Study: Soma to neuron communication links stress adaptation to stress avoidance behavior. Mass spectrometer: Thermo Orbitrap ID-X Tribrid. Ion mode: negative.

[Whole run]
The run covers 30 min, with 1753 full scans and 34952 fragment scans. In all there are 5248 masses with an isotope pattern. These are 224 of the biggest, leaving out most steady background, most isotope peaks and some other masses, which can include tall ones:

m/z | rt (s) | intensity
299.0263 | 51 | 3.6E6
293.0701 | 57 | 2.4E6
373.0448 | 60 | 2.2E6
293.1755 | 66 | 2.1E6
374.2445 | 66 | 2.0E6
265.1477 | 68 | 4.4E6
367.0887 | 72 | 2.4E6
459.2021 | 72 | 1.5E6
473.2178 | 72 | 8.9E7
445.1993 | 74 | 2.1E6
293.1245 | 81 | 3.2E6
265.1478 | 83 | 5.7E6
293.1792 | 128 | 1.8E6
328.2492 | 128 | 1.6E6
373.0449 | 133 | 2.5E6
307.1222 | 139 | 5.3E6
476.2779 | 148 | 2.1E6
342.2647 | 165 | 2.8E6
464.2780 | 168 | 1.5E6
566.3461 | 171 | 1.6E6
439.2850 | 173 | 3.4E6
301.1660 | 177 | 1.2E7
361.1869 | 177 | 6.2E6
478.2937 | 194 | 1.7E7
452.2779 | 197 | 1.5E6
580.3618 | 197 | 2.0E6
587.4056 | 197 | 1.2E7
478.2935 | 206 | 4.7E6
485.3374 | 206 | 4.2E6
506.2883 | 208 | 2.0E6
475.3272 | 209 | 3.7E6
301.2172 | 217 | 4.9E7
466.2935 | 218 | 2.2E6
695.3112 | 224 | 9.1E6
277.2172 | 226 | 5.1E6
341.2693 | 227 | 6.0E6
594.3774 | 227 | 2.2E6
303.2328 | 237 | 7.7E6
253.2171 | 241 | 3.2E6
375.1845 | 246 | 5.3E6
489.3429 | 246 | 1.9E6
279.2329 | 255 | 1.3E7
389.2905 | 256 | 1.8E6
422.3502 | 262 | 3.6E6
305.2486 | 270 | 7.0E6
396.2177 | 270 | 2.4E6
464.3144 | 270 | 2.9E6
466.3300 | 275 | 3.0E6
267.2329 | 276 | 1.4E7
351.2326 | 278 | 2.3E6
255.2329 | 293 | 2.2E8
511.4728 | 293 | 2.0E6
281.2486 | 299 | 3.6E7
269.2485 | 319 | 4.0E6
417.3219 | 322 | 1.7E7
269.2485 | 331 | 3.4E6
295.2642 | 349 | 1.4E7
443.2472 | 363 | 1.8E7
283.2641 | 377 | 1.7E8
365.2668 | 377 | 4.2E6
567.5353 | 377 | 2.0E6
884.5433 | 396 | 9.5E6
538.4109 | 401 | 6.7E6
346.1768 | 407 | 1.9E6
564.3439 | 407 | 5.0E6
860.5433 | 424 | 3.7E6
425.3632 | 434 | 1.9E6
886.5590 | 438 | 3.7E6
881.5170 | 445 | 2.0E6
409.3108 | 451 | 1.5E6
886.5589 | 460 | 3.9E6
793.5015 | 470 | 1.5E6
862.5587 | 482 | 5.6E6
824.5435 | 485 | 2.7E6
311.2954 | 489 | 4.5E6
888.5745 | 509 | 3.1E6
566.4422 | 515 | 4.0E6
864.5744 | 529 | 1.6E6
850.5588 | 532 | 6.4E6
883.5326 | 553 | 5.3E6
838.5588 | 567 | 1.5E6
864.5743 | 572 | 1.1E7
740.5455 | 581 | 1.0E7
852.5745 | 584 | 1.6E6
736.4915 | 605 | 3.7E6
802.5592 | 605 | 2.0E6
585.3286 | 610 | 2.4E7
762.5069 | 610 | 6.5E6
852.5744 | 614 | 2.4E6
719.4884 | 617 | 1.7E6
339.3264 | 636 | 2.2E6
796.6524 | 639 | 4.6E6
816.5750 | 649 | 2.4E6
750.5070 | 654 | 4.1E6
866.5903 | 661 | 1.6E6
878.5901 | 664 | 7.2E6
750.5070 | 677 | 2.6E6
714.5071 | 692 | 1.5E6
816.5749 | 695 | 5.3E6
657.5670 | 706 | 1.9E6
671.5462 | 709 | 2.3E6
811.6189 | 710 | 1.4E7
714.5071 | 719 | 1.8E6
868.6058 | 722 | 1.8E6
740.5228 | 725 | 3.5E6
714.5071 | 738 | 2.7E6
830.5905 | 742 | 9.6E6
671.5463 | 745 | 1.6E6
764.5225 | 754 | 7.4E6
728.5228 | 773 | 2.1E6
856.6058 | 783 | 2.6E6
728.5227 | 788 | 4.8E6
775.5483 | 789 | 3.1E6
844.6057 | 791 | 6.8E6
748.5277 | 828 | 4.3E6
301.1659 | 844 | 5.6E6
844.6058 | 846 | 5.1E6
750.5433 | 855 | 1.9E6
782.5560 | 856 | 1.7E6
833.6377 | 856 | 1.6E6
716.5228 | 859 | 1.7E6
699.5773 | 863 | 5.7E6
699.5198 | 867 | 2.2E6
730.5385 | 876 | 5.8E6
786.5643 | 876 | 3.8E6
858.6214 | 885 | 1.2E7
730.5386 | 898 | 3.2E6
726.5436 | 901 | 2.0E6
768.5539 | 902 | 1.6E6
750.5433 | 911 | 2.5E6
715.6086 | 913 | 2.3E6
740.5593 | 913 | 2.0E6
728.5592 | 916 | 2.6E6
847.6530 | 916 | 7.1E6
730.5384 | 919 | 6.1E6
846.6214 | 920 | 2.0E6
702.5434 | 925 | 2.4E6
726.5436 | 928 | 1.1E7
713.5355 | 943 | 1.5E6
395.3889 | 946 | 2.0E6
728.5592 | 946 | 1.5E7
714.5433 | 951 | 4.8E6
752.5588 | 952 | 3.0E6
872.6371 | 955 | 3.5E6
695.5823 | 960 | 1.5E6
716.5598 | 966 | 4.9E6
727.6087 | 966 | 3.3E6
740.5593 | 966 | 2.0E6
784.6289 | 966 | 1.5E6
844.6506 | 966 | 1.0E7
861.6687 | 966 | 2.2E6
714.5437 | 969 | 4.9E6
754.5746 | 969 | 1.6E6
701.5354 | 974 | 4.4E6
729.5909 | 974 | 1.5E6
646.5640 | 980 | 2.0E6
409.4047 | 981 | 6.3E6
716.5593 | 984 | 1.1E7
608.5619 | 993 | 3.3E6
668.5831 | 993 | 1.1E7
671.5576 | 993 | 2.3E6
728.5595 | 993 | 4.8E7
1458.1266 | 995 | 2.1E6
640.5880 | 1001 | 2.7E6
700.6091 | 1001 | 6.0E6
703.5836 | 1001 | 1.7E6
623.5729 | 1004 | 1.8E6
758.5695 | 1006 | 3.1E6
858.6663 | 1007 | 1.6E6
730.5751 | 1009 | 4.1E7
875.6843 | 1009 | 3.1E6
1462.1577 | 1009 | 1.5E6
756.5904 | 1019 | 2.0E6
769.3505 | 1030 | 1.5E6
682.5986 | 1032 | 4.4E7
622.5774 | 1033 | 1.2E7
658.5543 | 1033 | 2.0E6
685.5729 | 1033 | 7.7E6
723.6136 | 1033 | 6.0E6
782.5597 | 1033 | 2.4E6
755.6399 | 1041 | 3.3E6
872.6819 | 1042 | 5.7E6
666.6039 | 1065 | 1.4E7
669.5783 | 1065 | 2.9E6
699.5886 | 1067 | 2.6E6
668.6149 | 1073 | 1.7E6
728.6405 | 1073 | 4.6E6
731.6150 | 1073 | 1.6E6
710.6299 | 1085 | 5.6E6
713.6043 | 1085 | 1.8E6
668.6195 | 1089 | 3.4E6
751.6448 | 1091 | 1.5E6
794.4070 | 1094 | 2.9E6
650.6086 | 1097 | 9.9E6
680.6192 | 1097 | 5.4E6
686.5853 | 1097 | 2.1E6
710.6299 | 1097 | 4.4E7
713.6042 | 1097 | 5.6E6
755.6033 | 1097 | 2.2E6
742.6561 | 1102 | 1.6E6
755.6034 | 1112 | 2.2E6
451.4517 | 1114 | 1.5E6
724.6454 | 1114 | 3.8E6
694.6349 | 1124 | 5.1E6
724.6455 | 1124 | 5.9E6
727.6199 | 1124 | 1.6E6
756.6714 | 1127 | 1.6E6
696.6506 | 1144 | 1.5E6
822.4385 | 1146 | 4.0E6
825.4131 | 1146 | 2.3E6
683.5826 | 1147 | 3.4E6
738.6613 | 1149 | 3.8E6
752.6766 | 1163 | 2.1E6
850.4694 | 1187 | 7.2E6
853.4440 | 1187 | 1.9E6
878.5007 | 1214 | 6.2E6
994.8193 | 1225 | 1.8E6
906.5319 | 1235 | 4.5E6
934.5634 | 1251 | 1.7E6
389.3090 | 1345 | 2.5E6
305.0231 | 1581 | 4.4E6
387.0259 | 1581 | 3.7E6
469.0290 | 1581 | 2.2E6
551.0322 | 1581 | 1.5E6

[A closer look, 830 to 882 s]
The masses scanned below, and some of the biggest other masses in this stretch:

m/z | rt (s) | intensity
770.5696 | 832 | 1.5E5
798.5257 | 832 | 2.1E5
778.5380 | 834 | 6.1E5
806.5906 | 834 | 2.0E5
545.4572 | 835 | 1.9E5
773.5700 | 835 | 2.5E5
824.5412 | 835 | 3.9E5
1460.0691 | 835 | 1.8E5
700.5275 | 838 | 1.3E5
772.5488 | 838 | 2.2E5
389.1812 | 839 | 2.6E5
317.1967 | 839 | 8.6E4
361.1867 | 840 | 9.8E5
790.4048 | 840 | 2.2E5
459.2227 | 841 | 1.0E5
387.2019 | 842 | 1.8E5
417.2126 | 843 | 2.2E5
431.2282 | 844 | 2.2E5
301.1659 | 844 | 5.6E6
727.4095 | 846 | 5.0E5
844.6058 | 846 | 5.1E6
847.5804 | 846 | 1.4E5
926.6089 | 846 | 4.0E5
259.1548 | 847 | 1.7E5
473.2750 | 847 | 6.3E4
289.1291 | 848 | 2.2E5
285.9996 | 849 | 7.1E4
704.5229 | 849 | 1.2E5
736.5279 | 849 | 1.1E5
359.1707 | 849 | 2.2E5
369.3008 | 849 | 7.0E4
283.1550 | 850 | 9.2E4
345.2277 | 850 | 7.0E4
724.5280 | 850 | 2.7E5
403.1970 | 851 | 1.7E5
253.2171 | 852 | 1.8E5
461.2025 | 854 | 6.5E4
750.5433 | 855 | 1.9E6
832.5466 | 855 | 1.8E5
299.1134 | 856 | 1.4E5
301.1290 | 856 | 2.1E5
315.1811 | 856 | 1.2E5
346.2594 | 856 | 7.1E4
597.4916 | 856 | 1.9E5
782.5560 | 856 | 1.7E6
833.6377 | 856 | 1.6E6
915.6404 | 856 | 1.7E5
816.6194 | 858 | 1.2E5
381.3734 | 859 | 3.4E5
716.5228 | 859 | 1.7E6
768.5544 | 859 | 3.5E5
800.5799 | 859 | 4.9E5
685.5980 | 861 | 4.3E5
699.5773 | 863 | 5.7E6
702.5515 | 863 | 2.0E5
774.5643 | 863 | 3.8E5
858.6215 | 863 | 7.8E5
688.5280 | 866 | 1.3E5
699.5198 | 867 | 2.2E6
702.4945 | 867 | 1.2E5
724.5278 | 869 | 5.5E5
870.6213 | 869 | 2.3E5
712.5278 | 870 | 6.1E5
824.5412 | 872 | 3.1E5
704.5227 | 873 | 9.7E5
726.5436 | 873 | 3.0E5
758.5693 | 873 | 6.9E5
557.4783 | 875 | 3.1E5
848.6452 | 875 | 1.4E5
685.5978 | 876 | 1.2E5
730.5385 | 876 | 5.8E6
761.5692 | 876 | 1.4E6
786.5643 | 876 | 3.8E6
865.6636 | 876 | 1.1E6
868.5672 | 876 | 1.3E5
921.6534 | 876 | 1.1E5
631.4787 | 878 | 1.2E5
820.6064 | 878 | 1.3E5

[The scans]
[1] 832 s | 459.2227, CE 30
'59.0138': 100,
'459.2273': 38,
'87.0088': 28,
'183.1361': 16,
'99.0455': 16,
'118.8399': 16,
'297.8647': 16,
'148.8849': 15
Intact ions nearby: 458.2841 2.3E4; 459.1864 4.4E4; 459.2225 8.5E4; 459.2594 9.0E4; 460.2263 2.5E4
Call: Tentative composition C22H35O10-. The spectrum may be mixed.
Peak assignments:
m/z 59.0138 C2H3O2-
m/z 87.0088 C3H3O3-
m/z 99.0455 C5H7O2-
m/z 459.2273 C22H35O10- (precursor)

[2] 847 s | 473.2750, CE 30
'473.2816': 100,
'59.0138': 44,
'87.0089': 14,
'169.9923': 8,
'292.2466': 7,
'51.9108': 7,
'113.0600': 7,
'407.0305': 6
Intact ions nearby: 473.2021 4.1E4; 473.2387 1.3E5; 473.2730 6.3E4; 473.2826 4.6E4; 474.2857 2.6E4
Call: Ranked ion formulas (unconfirmed): C24H41O9-, score 0.67. Assuming C24H41O9-: fragment formulas: 113.0600 C6H9O2-, 87.0089 C3H3O3-, 59.0138 C2H3O2-. The spectrum may be mixed.

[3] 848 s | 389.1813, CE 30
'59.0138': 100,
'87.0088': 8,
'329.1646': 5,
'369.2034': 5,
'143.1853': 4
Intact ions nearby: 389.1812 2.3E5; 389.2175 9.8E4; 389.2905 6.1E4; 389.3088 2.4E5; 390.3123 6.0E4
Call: The ion is C18H29O9-.
Peak assignments:
m/z 59.0138 C2H3O2-
m/z 87.0088 C3H3O3-

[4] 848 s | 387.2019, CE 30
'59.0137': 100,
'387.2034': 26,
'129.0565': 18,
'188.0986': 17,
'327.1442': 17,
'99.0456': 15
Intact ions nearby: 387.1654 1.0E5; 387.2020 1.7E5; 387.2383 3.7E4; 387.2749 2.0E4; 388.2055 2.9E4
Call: The ion is C19H31O8-.
Peak assignments:
m/z 59.0137 C2H3O2-
m/z 99.0456 C5H7O2-
m/z 129.0565 C6H9O3-
m/z 327.1442 C16H23O7- loss of C3H8O
m/z 387.2034 C19H31O8- (precursor)

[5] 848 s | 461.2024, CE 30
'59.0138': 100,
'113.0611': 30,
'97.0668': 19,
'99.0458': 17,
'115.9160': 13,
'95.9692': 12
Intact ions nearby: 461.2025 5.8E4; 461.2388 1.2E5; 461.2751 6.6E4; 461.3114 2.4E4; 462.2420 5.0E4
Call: The ion is C21H33O11-.
Peak assignments:
m/z 59.0138 C2H3O2-
m/z 97.0668 C6H9O-
m/z 99.0458 C5H7O2-
m/z 113.0611 C6H9O2-

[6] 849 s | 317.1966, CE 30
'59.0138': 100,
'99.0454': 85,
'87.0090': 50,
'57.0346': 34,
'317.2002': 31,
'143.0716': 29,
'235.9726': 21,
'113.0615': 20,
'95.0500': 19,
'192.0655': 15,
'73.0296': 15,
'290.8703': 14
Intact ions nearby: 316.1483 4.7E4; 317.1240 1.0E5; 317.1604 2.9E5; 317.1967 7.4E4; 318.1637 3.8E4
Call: The ion is C16H29O6-.
Peak assignments:
m/z 57.0346 C3H5O-
m/z 59.0138 C2H3O2-
m/z 73.0296 C3H5O2-
m/z 87.0090 C3H3O3-
m/z 95.0500 C6H7O-
m/z 99.0454 C5H7O2-
m/z 113.0615 C6H9O2-
m/z 143.0716 C7H11O3-
m/z 317.2002 C16H29O6- (precursor)

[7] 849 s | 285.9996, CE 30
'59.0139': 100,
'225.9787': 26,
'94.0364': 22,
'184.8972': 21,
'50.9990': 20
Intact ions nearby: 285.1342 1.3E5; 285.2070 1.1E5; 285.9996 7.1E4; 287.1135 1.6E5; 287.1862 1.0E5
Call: Not annotated. The spectrum may be mixed.

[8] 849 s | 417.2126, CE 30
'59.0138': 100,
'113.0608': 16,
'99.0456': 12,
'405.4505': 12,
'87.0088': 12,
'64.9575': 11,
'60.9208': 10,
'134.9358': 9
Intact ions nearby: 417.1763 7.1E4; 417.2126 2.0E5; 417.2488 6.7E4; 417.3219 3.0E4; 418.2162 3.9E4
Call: The ion is C20H33O9-.
Peak assignments:
m/z 59.0138 C2H3O2-
m/z 87.0088 C3H3O3-
m/z 99.0456 C5H7O2-
m/z 113.0608 C6H9O2-

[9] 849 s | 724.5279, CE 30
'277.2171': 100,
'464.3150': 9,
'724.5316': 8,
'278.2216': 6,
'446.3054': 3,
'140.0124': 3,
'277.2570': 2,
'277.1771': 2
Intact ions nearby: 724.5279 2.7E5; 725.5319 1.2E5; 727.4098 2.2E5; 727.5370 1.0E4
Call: [M-H]- of PE O-36:4, C41H76NO7P.
Peak assignments:
m/z 277.2171 C18H29O2-
m/z 464.3150 C23H47NO6P-
m/z 724.5316 C41H75NO7P- (precursor)

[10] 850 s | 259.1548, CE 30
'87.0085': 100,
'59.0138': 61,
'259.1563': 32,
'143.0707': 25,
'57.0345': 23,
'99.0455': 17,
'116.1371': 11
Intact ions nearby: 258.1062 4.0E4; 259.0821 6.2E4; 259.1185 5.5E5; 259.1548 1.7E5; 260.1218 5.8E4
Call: The ion is C13H23O5-.
Peak assignments:
m/z 57.0345 C3H5O-
m/z 59.0138 C2H3O2-
m/z 87.0085 C3H3O3-
m/z 99.0455 C5H7O2-
m/z 143.0707 C7H11O3-
m/z 259.1563 C13H23O5- (precursor)

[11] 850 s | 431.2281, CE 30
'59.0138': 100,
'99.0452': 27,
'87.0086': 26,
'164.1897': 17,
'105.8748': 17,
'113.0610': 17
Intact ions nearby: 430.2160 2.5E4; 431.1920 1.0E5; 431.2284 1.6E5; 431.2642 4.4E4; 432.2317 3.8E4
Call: The ion is C21H35O9-.
Peak assignments:
m/z 59.0138 C2H3O2-
m/z 87.0086 C3H3O3-
m/z 99.0452 C5H7O2-
m/z 113.0610 C6H9O2-

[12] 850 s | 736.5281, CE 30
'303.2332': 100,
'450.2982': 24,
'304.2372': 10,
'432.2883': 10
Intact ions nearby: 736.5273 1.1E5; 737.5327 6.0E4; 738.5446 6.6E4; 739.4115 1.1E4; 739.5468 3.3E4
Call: C42H75NO7P-; most likely C42H76NO7P as [M-H]-. No structure assigned. Class: Glycerophospholipids.
Peak assignments:
m/z 303.2332 C20H31O2-
m/z 432.2883 C22H43NO5P-
m/z 450.2982 C22H45NO6P-

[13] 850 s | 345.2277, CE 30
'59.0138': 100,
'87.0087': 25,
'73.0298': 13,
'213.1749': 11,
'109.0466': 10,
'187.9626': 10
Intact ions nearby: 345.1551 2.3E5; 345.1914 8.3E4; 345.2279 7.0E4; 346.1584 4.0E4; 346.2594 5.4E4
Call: The ion is C18H33O6-.
Peak assignments:
m/z 59.0138 C2H3O2-
m/z 73.0298 C3H5O2-
m/z 87.0087 C3H3O3-

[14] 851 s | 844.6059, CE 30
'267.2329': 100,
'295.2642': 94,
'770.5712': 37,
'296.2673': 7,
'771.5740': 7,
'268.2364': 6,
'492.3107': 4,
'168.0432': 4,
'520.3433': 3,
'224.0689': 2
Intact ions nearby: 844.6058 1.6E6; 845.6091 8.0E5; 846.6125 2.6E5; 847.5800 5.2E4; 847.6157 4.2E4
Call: Lipid: PC 17:1_19:1 (C44H84NO8P, [M+CH3COO]-). Chain lengths come from the fragments; sn-positions and double-bond positions are open.
Peak assignments:
m/z 267.2329 C17H31O2-
m/z 295.2642 C19H35O2-
m/z 492.3107 C24H47NO7P-
m/z 770.5712 C43H81NO8P- loss of C3H6O2

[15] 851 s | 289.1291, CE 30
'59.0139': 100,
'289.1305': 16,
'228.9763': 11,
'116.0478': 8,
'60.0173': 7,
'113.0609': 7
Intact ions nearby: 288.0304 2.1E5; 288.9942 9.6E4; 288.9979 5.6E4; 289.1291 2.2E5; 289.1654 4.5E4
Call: The ion is C13H21O7-.
Peak assignments:
m/z 59.0139 C2H3O2-
m/z 113.0609 C6H9O2-
m/z 289.1305 C13H21O7- (precursor)

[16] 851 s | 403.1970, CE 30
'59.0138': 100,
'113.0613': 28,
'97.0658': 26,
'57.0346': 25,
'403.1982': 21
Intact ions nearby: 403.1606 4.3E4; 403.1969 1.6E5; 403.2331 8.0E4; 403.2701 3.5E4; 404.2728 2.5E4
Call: The ion is C19H31O9-.
Peak assignments:
m/z 57.0346 C3H5O-
m/z 59.0138 C2H3O2-
m/z 97.0658 C6H9O-
m/z 113.0613 C6H9O2-
m/z 403.1982 C19H31O9- (precursor)

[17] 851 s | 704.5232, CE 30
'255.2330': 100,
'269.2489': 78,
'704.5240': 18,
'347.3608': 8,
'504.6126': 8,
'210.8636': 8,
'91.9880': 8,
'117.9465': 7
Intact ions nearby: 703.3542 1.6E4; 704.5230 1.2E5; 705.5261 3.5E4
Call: A weak lead: PE 33:0, C38H76NO8P, [M-H]-.
Peak assignments:
m/z 255.2330 C16H31O2-
m/z 269.2489 C17H33O2-
m/z 704.5240 C38H75NO8P- (precursor)

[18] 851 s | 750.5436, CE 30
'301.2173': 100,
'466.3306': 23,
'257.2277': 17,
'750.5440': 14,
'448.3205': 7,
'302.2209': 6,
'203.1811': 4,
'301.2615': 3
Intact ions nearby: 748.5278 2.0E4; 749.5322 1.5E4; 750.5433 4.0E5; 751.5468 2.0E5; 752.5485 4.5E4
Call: C43H77NO7P-; most likely C43H78NO7P as [M-H]-. No structure assigned. This scan alone may not settle the call.
Peak assignments:
m/z 203.1811 C15H23-
m/z 257.2277 C19H29-
m/z 301.2173 C20H29O2-
m/z 448.3205 C23H47NO5P-
m/z 466.3306 C23H49NO6P-
m/z 750.5440 C43H77NO7P- (precursor)

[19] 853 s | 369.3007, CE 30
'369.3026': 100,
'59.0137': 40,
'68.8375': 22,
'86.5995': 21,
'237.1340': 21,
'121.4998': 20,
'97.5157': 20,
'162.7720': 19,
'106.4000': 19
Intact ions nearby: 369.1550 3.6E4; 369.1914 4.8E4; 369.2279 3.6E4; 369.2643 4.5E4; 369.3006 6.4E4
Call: The ion is C22H41O4-. This scan alone may not settle the call. Some main peaks are unassigned, so the spectrum may be mixed. The spectrum may be mixed.

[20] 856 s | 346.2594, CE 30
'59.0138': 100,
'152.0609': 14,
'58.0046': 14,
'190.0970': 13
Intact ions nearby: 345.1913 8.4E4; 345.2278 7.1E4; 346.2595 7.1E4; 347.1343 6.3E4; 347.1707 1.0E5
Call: The ion is C18H36NO5-.
Peak assignments:
m/z 59.0138 C2H3O2-

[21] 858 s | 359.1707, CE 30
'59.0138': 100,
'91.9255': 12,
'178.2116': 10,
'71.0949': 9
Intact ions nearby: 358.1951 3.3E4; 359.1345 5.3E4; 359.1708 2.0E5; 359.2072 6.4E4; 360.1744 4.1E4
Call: Tentative composition C17H27O8-.
Peak assignments:
m/z 59.0138 C2H3O2-

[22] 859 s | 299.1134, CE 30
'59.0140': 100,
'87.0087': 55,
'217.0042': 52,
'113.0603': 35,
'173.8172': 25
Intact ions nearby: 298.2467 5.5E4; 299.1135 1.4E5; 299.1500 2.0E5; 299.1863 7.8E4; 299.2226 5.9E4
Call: Tentative composition C14H19O7-. The spectrum may be mixed.
Peak assignments:
m/z 59.0140 C2H3O2-
m/z 87.0087 C3H3O3-
m/z 113.0603 C6H9O2-

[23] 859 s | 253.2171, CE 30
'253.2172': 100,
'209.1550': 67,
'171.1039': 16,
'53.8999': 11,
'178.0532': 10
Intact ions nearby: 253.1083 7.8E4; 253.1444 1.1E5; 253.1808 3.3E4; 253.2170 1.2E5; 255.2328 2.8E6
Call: C16H29O2-; most likely C16H30O2 as [M-H]-. No structure assigned. The spectrum may be mixed.
Peak assignments:
m/z 209.1550 C13H21O2- loss of C3H8
m/z 253.2172 C16H29O2- (precursor)

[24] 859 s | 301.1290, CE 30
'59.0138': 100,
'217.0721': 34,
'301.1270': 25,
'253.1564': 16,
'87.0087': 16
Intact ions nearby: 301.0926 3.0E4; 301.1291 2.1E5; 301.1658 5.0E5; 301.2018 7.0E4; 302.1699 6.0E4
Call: Tentative composition C14H21O7-. The spectrum may be mixed.
Peak assignments:
m/z 59.0138 C2H3O2-
m/z 87.0087 C3H3O3-
m/z 217.0721 C9H13O6- loss of C5H8O
m/z 301.1270 C14H21O7- (precursor)

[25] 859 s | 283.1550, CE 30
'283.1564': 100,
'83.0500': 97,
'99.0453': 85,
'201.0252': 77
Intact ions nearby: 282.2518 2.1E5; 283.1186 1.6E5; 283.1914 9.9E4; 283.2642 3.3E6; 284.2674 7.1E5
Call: The ion is C15H23O5-. This scan alone may not settle the call. The spectrum may be mixed.
Peak assignments:
m/z 83.0500 C5H7O-
m/z 99.0453 C5H7O2-
m/z 283.1564 C15H23O5- (precursor)

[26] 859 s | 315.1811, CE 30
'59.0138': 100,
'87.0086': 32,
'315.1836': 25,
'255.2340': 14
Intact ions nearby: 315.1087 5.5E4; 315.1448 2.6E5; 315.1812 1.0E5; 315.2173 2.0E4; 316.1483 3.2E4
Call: Tentative composition C16H27O6-. The spectrum may be mixed.
Peak assignments:
m/z 59.0138 C2H3O2-
m/z 87.0086 C3H3O3-
m/z 315.1836 C16H27O6- (precursor)

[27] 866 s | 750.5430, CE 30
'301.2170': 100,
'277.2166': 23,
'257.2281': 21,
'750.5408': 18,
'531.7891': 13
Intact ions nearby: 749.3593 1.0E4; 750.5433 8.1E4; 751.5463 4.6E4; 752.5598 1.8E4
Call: C43H77NO7P-; most likely C43H78NO7P as [M-H]-. No structure assigned.
Peak assignments:
m/z 257.2281 C19H29-
m/z 277.2166 C18H29O2-
m/z 301.2170 C20H29O2-
m/z 750.5408 C43H77NO7P- (precursor)

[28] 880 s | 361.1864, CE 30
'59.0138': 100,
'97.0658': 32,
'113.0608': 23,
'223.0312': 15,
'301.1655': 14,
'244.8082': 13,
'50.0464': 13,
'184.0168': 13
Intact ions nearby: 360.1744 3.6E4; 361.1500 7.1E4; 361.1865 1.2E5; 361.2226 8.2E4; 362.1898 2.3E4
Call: The ion is C17H29O8-.
Peak assignments:
m/z 59.0138 C2H3O2-
m/z 97.0658 C6H9O-
m/z 113.0608 C6H9O2-
m/z 301.1655 C15H25O6- loss of C2H4O2

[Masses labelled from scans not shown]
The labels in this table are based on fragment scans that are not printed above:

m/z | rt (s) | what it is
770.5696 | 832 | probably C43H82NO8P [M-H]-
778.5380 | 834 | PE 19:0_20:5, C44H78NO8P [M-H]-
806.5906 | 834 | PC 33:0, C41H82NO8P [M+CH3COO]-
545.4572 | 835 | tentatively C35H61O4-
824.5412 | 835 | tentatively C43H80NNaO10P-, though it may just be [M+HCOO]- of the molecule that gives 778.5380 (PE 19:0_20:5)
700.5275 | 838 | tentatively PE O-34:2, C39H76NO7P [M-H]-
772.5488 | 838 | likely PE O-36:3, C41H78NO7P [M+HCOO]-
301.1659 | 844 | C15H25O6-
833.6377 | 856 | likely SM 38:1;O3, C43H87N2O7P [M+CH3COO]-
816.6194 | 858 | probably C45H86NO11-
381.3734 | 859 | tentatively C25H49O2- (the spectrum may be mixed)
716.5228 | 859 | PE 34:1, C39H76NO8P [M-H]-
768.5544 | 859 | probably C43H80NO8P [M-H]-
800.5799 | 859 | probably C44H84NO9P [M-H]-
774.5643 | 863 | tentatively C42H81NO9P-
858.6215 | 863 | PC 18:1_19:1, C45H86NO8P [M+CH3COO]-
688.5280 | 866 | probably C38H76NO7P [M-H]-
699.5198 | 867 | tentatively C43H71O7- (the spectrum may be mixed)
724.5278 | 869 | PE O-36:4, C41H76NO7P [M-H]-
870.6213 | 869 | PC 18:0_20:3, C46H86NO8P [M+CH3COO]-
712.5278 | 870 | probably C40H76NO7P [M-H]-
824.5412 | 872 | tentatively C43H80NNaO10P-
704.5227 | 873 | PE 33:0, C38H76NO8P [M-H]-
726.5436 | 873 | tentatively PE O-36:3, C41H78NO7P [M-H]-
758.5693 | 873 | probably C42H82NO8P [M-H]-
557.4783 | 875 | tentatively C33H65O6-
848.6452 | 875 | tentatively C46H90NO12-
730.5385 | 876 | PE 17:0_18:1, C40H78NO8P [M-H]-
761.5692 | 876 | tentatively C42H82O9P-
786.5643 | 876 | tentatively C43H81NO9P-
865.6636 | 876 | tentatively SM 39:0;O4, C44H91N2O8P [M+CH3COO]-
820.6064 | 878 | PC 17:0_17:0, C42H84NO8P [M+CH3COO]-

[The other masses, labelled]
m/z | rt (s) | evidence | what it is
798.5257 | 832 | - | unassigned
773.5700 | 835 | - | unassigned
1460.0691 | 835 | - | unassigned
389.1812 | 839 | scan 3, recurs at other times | C18H29O9- (perhaps background, or a peak's tail)
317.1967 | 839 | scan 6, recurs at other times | C16H29O6- (perhaps background, or a peak's tail)
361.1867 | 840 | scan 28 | C17H29O8-
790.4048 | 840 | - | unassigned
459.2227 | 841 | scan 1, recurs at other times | tentatively C22H35O10- (the spectrum may be mixed) (perhaps background, or a peak's tail)
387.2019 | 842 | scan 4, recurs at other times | C19H31O8- (perhaps background, or a peak's tail)
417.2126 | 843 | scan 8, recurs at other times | C20H33O9- (perhaps background, or a peak's tail)
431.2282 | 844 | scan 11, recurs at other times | C21H35O9- (perhaps background, or a peak's tail)
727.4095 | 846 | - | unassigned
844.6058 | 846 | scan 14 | PC 17:1_19:1, C44H84NO8P [M+CH3COO]-
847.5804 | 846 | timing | probably [M+NO3]- of the molecule that gives 844.6058 (PC 17:1_19:1)
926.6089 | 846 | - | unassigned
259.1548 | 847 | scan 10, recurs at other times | C13H23O5- (perhaps background, or a peak's tail)
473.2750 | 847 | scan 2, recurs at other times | unassigned (perhaps background, or a peak's tail)
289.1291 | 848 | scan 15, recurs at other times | C13H21O7- (perhaps background, or a peak's tail)
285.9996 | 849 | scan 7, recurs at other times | unassigned (perhaps background, or a peak's tail)
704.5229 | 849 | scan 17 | tentatively PE 33:0, C38H76NO8P [M-H]-
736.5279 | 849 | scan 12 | probably C42H76NO7P [M-H]-
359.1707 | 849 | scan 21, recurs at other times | tentatively C17H27O8- (perhaps background, or a peak's tail)
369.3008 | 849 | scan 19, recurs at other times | probably C22H41O4- (the spectrum may be mixed) (perhaps background, or a peak's tail)
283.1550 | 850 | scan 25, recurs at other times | probably C15H23O5- (the spectrum may be mixed) (perhaps background, or a peak's tail)
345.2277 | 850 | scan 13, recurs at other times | C18H33O6- (perhaps background, or a peak's tail)
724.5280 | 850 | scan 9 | PE O-36:4, C41H76NO7P [M-H]-
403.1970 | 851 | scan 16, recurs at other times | C19H31O9- (perhaps background, or a peak's tail)
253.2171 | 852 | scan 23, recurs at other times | probably C16H30O2 [M-H]- (the spectrum may be mixed) (perhaps background, or a peak's tail)
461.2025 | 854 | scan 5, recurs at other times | C21H33O11- (perhaps background, or a peak's tail)
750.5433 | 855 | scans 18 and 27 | probably C43H78NO7P [M-H]-
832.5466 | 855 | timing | probably [M-H+CH3COONa]- of the molecule that gives 750.5433 (C43H78NO7P)
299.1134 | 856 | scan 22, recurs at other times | tentatively C14H19O7- (the spectrum may be mixed) (perhaps background, or a peak's tail)
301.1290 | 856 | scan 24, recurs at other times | tentatively C14H21O7- (the spectrum may be mixed) (perhaps background, or a peak's tail)
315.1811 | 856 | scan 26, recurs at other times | tentatively C16H27O6- (the spectrum may be mixed) (perhaps background, or a peak's tail)
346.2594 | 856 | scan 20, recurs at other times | C18H36NO5- (perhaps background, or a peak's tail)
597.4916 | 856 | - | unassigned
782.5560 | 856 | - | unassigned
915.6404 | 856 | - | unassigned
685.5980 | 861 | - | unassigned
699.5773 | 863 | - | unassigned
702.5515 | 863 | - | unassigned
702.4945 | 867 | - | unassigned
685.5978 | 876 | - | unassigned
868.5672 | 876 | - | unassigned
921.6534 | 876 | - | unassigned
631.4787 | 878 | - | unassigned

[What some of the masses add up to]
- At 846 s, 2 masses probably come from one molecule, PC 17:1_19:1 (C44H84NO8P): 844.6058 [M+CH3COO]- and 847.5804 [M+NO3]-.
- At 855 s, 2 masses probably come from one molecule, C43H78NO7P: 750.5433 [M-H]- and 832.5466 [M-H+CH3COONa]-.